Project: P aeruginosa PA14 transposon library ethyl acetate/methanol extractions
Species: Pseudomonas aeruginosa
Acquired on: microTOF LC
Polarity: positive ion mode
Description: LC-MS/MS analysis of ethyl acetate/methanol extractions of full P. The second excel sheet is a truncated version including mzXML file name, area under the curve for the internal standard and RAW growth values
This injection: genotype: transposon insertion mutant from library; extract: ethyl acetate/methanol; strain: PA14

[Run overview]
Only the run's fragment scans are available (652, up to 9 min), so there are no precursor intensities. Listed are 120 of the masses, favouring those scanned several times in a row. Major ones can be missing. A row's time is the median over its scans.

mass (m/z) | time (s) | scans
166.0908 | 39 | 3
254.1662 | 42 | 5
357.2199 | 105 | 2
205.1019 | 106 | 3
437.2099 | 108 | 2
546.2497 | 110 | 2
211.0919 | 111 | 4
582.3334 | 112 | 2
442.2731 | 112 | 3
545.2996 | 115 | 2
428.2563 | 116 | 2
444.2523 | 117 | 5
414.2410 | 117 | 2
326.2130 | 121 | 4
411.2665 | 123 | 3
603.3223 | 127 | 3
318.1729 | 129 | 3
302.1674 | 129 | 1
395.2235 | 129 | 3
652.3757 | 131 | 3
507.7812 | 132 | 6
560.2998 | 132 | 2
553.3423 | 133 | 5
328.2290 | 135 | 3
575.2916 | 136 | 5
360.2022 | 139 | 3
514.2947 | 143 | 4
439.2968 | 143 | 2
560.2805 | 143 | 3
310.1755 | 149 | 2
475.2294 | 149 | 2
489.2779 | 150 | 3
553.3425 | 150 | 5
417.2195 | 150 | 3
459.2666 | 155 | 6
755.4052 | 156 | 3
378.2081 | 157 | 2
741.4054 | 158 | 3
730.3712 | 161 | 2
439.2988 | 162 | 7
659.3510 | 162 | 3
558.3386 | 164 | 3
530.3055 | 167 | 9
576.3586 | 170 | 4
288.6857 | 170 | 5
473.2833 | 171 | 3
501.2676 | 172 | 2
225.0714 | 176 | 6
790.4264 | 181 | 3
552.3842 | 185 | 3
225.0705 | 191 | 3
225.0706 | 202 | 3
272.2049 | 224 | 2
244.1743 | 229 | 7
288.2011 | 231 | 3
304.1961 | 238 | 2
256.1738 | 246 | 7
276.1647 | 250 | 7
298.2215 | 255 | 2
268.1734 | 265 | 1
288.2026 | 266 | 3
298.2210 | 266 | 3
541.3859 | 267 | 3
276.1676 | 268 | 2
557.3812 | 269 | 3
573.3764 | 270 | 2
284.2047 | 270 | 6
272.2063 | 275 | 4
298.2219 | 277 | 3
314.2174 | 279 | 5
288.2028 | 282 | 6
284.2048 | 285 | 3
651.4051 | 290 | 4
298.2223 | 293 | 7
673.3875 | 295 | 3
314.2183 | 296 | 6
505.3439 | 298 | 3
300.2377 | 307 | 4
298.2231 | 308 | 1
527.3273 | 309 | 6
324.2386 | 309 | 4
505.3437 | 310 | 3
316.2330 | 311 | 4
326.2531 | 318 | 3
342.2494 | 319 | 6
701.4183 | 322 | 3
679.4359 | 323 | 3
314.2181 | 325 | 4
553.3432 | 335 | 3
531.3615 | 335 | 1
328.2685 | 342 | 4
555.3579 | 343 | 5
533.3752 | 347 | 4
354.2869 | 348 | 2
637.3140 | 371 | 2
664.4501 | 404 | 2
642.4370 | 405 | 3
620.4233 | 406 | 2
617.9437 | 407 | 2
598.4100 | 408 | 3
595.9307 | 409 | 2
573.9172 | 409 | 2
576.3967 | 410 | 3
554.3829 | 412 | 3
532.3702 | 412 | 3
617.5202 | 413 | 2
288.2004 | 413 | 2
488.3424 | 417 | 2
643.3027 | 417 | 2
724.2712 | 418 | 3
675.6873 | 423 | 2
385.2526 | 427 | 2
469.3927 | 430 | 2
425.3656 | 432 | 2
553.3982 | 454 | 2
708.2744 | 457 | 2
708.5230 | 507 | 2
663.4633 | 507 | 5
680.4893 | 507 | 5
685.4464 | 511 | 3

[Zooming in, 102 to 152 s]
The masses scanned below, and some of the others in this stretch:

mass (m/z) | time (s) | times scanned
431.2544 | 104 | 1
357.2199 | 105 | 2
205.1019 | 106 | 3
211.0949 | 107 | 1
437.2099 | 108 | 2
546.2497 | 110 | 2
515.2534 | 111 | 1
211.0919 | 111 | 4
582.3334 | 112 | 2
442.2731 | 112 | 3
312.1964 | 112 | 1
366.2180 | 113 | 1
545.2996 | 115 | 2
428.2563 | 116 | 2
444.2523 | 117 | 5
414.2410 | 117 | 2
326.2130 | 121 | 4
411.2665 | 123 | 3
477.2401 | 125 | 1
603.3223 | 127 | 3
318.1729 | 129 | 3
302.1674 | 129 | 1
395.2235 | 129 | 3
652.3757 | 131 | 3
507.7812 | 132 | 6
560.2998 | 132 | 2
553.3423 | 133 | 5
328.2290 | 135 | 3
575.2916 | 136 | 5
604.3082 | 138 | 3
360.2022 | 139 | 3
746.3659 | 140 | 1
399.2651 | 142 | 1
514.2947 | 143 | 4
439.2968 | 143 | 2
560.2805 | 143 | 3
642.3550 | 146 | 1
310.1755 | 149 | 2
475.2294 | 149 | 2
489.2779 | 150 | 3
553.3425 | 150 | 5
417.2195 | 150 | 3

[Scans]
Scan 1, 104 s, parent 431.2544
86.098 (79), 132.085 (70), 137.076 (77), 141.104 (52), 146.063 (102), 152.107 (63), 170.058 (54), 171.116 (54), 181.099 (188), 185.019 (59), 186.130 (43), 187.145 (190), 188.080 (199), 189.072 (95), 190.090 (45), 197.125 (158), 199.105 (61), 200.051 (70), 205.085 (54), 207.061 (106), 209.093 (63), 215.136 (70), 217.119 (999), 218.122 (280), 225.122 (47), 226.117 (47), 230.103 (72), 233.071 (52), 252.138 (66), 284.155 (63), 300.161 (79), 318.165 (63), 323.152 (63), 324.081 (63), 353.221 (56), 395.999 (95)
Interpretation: Likely formula C19H34N4O7 ([M+H]+, ion C19H35N4O7+). This scan alone may not settle the call. Estimated probability 0.80.
Assigned peaks: 152.107 = C9H14NO+; 171.116 = C13H15+; 181.099 = C9H13N2O2+; 185.019 = C6H5N2O5+; 187.145 = C9H19N2O2+; 188.080 = C10H10N3O+; 197.125 = C5H17N4O4+; 199.105 = C4H15N4O5+; 205.085 = C12H13O3+; 207.061 = C6H11N2O6+; 209.093 = C10H13N2O3+; 217.119 = C9H17N2O4+; 226.117 = C10H16N3O3+; 230.103 = C10H16NO5+; 233.071 = C15H9N2O+; 252.138 = C17H18NO+; 300.161 = C18H22NO3+; 318.165 = C13H24N3O6+; 353.221 = C17H29N4O4+

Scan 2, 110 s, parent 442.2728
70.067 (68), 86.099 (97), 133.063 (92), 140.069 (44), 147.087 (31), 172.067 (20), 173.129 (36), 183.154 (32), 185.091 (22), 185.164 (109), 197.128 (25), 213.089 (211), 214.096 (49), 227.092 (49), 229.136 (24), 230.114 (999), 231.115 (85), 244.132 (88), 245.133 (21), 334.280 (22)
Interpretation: Tentative composition C25H36N3O4+. This spectrum alone may not be enough to confirm it. Estimated probability 0.60.
Assigned peaks: 140.069 = C7H10NO2+; 185.164 = C10H21N2O+; 214.096 = C12H12N3O+; 230.114 = C9H16N3O4+; 244.132 = C15H18NO2+

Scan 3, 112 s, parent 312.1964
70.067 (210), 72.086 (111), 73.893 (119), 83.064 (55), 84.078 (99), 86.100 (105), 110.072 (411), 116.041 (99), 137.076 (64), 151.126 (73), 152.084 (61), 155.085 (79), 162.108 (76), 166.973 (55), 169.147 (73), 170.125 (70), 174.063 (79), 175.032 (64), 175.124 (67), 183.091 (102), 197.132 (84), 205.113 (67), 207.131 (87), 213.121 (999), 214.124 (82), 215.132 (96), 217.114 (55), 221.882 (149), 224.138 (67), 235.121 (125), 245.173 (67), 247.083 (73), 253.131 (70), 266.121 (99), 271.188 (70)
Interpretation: Tentative composition C20H26NO2+. This scan alone may not settle the call. Much of the strong signal is not assigned to this ion.

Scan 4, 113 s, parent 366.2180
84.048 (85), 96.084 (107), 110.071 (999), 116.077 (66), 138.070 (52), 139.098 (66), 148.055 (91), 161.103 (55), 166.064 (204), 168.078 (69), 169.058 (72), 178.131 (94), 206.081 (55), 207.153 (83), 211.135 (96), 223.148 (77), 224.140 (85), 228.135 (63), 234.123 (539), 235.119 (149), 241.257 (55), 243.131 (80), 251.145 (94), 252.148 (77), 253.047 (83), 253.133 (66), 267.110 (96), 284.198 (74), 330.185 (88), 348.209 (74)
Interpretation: Likely formula C17H27N5O4 ([M+H]+, ion C17H28N5O4+). This scan alone may not settle the call. Estimated probability 0.78.
Assigned peaks: 110.071 = C5H8N3+; 139.098 = C6H11N4+; 161.103 = C5H13N4O2+; 166.064 = C12H8N+; 206.081 = C11H12NO3+; 224.140 = C11H18N3O2+; 228.135 = C10H18N3O3+; 234.123 = C12H16N3O2+; 235.119 = C11H15N4O2+; 243.131 = C11H19N2O4+; 253.133 = C16H17N2O+; 267.110 = C11H15N4O4+; 284.198 = C14H26N3O3+
Chance of each structure for C17H27N5O4 [M+H]+: CC(C)CC(N)C(=O)NC(Cc1cnc[nH]1)C(=O)N1CCCC1C(=O)O (34%); CCC(C)C(N)C(=O)NC(Cc1cnc[nH]1)C(=O)N1CCCC1C(=O)O (8%); other (58%)

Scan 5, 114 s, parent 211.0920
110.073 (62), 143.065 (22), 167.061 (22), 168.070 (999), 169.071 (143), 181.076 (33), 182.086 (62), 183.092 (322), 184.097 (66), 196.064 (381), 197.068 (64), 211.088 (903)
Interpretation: Tentative composition C10H15N2OS+. Another ion of the same compound would help confirm this. Estimated probability 0.58.

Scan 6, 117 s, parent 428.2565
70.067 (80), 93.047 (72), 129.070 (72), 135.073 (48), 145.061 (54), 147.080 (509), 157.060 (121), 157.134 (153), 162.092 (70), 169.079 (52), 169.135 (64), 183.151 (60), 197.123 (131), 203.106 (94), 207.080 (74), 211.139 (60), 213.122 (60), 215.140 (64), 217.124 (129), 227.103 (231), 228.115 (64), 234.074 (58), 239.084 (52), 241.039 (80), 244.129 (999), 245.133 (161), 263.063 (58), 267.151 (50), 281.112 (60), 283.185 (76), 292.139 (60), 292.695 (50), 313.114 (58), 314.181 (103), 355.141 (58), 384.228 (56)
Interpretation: Likely formula C19H33N5O6 ([M+H]+, ion C19H34N5O6+). This scan alone may not settle the call. Estimated probability 0.78.
Assigned peaks: 129.070 = C10H9+; 145.061 = C5H9N2O3+; 147.080 = C10H11O+; 157.060 = C6H9N2O3+; 157.134 = C8H17N2O+; 162.092 = C10H12NO+; 169.135 = C9H17N2O+; 183.151 = C10H19N2O+; 197.123 = C5H17N4O4+; 203.106 = C13H15O2+; 207.080 = C15H11O+; 211.139 = C6H19N4O4+; 215.140 = C10H19N2O3+; 217.124 = C14H17O2+; 227.103 = C10H15N2O4+; 228.115 = C13H14N3O+; 244.129 = C10H18N3O4+; 267.151 = C17H19N2O+; 281.112 = C13H17N2O5+; 283.185 = C11H27N2O6+; 313.114 = C12H17N4O6+; 314.181 = C13H24N5O4+; 384.228 = C17H30N5O5+
Chance of each structure for C19H33N5O6 [M+H]+: CCC(C)C(NC(=O)C(C)N)C(=O)N1CCCC1C(=O)NC(CCC(N)=O)C(=O)O (in silico) (9%); CC(C)CC(NC(=O)C(C)N)C(=O)N1CCCC1C(=O)NC(CCC(N)=O)C(=O)O (in silico) (6%); other (85%)

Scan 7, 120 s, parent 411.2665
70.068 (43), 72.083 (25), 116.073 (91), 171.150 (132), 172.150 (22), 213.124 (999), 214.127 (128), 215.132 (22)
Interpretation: [M+H]+ of C20H34N4O5; probably CC(C)C(N)C(=O)NC(C(=O)N1CCCC1C(=O)N1CCCC1C(=O)O)C(C)C or a near isomer. Estimated probability 0.77.
Assigned peaks: 171.150 = C9H19N2O+; 213.124 = C10H17N2O3+

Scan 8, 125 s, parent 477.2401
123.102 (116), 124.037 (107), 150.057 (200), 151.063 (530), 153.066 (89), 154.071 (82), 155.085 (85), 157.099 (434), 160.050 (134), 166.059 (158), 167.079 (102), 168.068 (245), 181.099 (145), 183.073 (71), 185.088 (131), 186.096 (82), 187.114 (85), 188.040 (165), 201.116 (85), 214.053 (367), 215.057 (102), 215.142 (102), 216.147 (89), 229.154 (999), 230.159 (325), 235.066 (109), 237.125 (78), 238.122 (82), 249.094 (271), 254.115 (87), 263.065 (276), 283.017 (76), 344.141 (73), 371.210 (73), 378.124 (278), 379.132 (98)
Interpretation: Likely formula C20H36N4O7S ([M+H]+, ion C20H37N4O7S+). This scan alone may not settle the call. Estimated probability 0.81.
Assigned peaks: 154.071 = C4H12NO5+; 155.085 = C12H11+; 157.099 = C12H13+; 160.050 = C8H6N3O+; 166.059 = C7H8N3O2+; 168.068 = C5H14NO3S+; 186.096 = C9H16NOS+; 187.114 = C10H19OS+; 201.116 = C8H17N4S+; 214.053 = C9H12NO3S+; 215.142 = C15H19O+; 229.154 = C11H21N2O3+; 344.141 = C18H22N3O2S+; 379.132 = C13H23N4O7S+
Chance of each structure for C20H36N4O7S [M+H]+: CCC(C)C(NC(=O)C1CCCN1C(=O)C(CCS(C)=O)NC(=O)C(N)C(C)O)C(=O)O (in silico) (7%); CC(C)CC(NC(=O)C1CCCN1C(=O)C(CCS(C)=O)NC(=O)C(N)C(C)O)C(=O)O (in silico) (3%); other (90%)

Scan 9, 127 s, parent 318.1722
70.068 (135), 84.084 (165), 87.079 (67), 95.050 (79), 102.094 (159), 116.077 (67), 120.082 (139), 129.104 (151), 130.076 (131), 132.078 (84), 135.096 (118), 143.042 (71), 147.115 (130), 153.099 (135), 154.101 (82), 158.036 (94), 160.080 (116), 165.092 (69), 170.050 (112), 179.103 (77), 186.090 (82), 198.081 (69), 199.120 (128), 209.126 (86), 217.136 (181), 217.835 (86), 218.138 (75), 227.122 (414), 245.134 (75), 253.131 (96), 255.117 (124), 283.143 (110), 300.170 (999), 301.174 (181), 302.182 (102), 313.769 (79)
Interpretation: Tentative composition C18H24NO4+. This scan alone may not settle the call. Much of the strong signal is not assigned to this ion.

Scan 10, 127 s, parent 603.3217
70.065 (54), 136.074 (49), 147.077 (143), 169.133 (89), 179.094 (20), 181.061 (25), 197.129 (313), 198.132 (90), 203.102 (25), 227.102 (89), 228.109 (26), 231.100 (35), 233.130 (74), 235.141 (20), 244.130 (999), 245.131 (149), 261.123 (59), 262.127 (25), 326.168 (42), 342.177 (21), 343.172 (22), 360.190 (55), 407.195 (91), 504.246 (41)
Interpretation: [M+H]+ of C29H42N6O8; probably CC(C)C(N)C(=O)N1CCCC1C(=O)NC(Cc1ccc(O)cc1)C(=O)N1CCCC1C(=O)NC(CCC(N)=O)C(=O)O or a near isomer. Estimated probability 0.76.
Assigned peaks: 70.065 = C4H8N+; 147.077 = C5H11N2O3+; 169.133 = C9H17N2O+; 197.129 = C10H17N2O2+; 261.123 = C14H17N2O3+; 504.246 = C24H34N5O7+

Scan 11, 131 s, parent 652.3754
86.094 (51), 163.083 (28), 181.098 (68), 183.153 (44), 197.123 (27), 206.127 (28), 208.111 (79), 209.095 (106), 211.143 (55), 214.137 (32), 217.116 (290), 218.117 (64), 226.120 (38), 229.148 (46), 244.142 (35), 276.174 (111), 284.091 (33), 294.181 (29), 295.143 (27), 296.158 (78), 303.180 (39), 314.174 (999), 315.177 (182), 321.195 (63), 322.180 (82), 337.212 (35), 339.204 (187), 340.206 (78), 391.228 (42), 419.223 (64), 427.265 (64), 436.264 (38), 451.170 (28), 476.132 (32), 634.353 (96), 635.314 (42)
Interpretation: Likely formula C30H49N7O9 ([M+H]+, ion C30H50N7O9+). Estimated probability 0.87. Likely class: Polypeptides.
Assigned peaks: 181.098 = C9H13N2O2+; 208.111 = C15H14N+; 209.095 = C15H13O+; 211.143 = C11H19N2O2+; 276.174 = C20H22N+; 634.353 = C30H48N7O8+
Chance of each structure for C30H49N7O9 [M+H]+: CC(C)CC(NC(=O)C1CCCN1C(=O)C(N)CCC(N)=O)C(=O)N1CCCC1C(=O)N1CCCC1C(=O)NC(C(=O)O)C(C)O (in silico) (13%); other (87%)

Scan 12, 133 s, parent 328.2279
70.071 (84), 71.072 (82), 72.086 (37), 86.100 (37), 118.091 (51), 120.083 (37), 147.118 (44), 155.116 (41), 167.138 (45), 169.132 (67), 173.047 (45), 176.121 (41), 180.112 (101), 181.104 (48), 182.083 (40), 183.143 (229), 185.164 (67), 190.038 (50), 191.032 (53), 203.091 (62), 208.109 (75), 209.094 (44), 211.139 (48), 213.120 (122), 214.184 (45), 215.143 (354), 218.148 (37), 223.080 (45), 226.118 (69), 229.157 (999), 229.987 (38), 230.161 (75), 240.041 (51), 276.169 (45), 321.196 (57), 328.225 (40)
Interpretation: Tentative composition C21H30NO2+. This spectrum alone may not be enough to confirm it. Estimated probability 0.62.
Assigned peaks: 147.118 = C11H15+; 215.143 = C15H19O+; 229.157 = C16H21O+; 328.225 = C21H30NO2+ precursor

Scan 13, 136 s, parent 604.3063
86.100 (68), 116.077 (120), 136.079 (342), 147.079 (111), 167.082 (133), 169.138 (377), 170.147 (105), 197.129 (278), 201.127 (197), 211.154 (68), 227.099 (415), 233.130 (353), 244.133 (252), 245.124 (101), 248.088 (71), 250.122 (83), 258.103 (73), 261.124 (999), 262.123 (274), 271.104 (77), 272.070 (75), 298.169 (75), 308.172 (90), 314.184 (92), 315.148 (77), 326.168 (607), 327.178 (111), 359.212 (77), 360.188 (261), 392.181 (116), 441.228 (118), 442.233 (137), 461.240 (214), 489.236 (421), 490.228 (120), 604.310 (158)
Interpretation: [M+H]+ of C29H41N5O9; a weak lead is beta-casochemotide-1, CC(C)C(NC(=O)C1CCCN1C(=O)C(N)Cc1ccc(O)cc1)C(=O)NC(CCC(=O)O)C(=O)N1CCCC1C(=O)O or something close to it. Estimated probability 0.51. Likely class: Polypeptides. This scan alone may not settle the call.
Assigned peaks: 147.079 = C10H11O+; 167.082 = C8H11N2O2+; 197.129 = C10H17N2O2+; 201.127 = C14H17O+; 211.154 = C10H19N4O+; 227.099 = C5H15N4O6+; 244.133 = C15H18NO2+; 245.124 = C9H17N4O4+; 248.088 = C8H14N3O6+; 250.122 = C17H16NO+; 262.123 = C18H16NO+; 489.236 = C24H33N4O7+; 490.228 = C23H32N5O7+
Chance of each structure for C29H41N5O9 [M+H]+: beta-casochemotide-1, CC(C)C(NC(=O)C1CCCN1C(=O)C(N)Cc1ccc(O)cc1)C(=O)NC(CCC(=O)O)C(=O)N1CCCC1C(=O)O (37%); other (63%)

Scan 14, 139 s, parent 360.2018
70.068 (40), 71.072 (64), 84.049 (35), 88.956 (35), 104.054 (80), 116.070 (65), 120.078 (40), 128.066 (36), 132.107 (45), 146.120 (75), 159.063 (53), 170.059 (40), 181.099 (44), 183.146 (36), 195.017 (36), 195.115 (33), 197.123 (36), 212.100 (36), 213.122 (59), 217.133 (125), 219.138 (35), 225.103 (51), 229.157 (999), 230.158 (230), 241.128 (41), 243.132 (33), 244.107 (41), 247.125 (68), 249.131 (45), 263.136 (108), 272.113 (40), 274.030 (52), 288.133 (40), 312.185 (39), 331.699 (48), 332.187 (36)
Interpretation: Tentative composition C17H30NO7+. This spectrum alone may not be enough to confirm it. Estimated probability 0.57.
Assigned peaks: 116.070 = C5H10NO2+; 159.063 = C7H11O4+; 170.059 = C11H8NO+; 229.157 = C16H21O+; 241.128 = C9H21O7+; 249.131 = C11H21O6+; 272.113 = C12H18NO6+

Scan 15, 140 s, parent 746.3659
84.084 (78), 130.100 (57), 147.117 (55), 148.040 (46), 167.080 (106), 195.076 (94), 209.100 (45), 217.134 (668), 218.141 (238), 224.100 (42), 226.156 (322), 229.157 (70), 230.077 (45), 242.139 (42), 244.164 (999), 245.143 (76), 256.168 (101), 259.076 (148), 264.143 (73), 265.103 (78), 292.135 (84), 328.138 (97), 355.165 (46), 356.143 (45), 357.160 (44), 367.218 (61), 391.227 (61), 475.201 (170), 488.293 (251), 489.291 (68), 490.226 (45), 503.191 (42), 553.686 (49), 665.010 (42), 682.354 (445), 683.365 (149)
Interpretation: Likely formula C35H51N7O9S ([M+H]+, ion C35H52N7O9S+). Estimated probability 0.89. Likely class: Polypeptides.
Assigned peaks: 147.117 = C11H15+; 195.076 = C9H11N2O3+; 217.134 = C13H17N2O+; 224.100 = C5H14N5O5+; 226.156 = C11H20N3O2+; 244.164 = C11H22N3O3+; 245.143 = C10H21N4OS+
Chance of each structure for C35H51N7O9S [M+H]+: CS(=O)CCC(NC(=O)C1CCC(=O)N1)C(=O)N1CCCC1C(=O)NC(Cc1ccccc1)C(=O)N1CCCC1C(=O)NC(CCCCN)C(=O)O (in silico) (22%); other (78%)

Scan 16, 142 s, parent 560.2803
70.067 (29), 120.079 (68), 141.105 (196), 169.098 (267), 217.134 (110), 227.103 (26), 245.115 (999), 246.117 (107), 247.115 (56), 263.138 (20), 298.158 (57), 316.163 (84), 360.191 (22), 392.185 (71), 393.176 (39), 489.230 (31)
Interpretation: [M+H]+ of C27H37N5O8; probably CC(N)C(=O)N1CCCC1C(=O)NC(Cc1ccccc1)C(=O)N1CCCC1C(=O)NC(CCC(=O)O)C(=O)O or a near isomer. Estimated probability 0.76.
Assigned peaks: 120.079 = C8H10N+; 169.098 = C8H13N2O2+; 217.134 = C13H17N2O+; 247.115 = C11H19O6+

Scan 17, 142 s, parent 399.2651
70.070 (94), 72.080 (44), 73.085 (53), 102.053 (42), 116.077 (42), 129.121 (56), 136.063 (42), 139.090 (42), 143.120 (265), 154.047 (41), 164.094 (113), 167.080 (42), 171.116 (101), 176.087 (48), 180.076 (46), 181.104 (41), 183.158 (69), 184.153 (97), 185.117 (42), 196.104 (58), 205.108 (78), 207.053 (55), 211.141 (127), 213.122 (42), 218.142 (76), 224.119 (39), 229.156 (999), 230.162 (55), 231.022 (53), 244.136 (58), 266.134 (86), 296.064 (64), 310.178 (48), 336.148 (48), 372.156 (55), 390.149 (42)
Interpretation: Tentative composition C19H35N4O5+. This scan alone may not settle the call. Estimated probability 0.78.
Assigned peaks: 72.080 = C4H10N+; 167.080 = C8H11N2O2+; 171.116 = C13H15+; 180.076 = C8H10N3O2+; 185.117 = C10H17O3+; 211.141 = C6H19N4O4+; 213.122 = C10H17N2O3+; 229.156 = C11H21N2O3+; 310.178 = C15H24N3O4+
Chance of each structure for C19H34N4O5 [M+H]+: CCC(C)C(NC(=O)C1CCCN1C(=O)C(NC(=O)C(C)N)C(C)C)C(=O)O (12%); other (88%)

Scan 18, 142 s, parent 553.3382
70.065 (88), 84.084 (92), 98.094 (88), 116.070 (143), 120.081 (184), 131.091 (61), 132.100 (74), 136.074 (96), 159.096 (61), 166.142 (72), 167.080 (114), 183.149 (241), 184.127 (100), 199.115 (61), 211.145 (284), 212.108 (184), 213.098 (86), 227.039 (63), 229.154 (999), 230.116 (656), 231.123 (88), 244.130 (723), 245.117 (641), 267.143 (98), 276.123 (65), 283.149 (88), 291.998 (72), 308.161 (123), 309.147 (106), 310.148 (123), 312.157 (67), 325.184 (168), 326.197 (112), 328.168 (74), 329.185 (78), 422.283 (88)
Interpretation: Likely formula C26H44N6O7 ([M+H]+, ion C26H45N6O7+). This scan alone may not settle the call. Estimated probability 0.83.
Assigned peaks: 70.065 = C4H8N+; 116.070 = C5H10NO2+; 120.081 = C8H10N+; 131.091 = C4H11N4O+; 183.149 = C10H19N2O+; 211.145 = C11H19N2O2+; 212.108 = C14H14NO+; 229.154 = C11H21N2O3+; 244.130 = C10H18N3O4+; 308.161 = C15H22N3O4+; 309.147 = C15H21N2O5+; 312.157 = C14H22N3O5+; 326.197 = C17H28NO5+; 422.283 = C19H40N3O7+

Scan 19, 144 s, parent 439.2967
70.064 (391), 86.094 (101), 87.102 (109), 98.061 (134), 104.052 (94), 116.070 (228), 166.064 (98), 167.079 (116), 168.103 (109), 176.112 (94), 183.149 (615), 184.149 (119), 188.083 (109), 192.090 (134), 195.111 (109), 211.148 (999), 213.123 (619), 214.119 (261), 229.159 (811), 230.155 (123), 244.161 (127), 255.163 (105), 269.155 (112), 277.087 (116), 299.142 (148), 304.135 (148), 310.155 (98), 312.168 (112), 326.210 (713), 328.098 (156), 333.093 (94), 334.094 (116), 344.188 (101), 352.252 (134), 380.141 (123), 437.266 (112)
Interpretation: Likely formula C22H38N4O5 ([M+H]+, ion C22H39N4O5+). This scan alone may not settle the call. Estimated probability 0.75.
Assigned peaks: 70.064 = C4H8N+; 98.061 = C5H8NO+; 116.070 = C5H10NO2+; 166.064 = C12H8N+; 168.103 = C9H14NO2+; 183.149 = C10H19N2O+; 211.148 = C16H19+; 213.123 = C10H17N2O3+; 214.119 = C9H16N3O3+; 229.159 = C16H21O+; 230.155 = C15H20NO+; 352.252 = C20H34NO4+

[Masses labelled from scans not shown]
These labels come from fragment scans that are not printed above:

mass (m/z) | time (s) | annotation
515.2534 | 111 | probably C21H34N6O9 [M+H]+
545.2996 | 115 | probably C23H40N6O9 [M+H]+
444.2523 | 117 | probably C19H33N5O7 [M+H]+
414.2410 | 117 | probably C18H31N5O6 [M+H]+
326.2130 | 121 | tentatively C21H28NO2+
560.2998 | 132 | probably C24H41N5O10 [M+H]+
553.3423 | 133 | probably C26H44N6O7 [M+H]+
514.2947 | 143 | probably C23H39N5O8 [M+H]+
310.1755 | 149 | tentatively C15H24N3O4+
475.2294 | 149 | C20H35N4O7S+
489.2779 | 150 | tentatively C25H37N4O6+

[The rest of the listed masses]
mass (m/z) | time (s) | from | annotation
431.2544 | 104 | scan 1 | probably C19H34N4O7 [M+H]+
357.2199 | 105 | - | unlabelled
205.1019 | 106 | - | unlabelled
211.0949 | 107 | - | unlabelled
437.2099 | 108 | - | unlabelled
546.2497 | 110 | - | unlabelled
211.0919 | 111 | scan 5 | tentatively C10H15N2OS+
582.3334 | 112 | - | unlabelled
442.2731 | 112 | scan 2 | tentatively C25H36N3O4+
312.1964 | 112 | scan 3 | tentatively C20H26NO2+ (the spectrum may be mixed)
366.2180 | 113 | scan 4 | probably C17H27N5O4 [M+H]+
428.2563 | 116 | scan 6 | probably C19H33N5O6 [M+H]+
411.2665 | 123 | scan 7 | likely CC(C)C(N)C(=O)NC(C(=O)N1CCCC1C(=O)N1CCCC1C(=O)O)C(C)C or an isomer, C20H34N4O5 [M+H]+
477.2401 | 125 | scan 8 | probably C20H36N4O7S [M+H]+
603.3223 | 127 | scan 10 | likely CC(C)C(N)C(=O)N1CCCC1C(=O)NC(Cc1ccc(O)cc1)C(=O)N1CCCC1C(=O)NC(CCC(N)=O)C(=O)O or an isomer, C29H42N6O8 [M+H]+
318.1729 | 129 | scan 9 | tentatively C18H24NO4+ (the spectrum may be mixed)
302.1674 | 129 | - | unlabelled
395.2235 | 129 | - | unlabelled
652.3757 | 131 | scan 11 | probably C30H49N7O9 [M+H]+
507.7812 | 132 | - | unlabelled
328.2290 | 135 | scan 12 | tentatively C21H30NO2+
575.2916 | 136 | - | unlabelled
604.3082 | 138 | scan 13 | tentatively beta-casochemotide-1 or an isomer, C29H41N5O9 [M+H]+
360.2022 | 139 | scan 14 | tentatively C17H30NO7+
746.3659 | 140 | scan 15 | probably C35H51N7O9S [M+H]+
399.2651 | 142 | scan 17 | tentatively C19H35N4O5+
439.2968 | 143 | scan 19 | probably C22H38N4O5 [M+H]+
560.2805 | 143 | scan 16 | likely CC(N)C(=O)N1CCCC1C(=O)NC(Cc1ccccc1)C(=O)N1CCCC1C(=O)NC(CCC(=O)O)C(=O)O or an isomer, C27H37N5O8 [M+H]+
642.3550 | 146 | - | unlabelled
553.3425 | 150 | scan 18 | probably C26H44N6O7 [M+H]+
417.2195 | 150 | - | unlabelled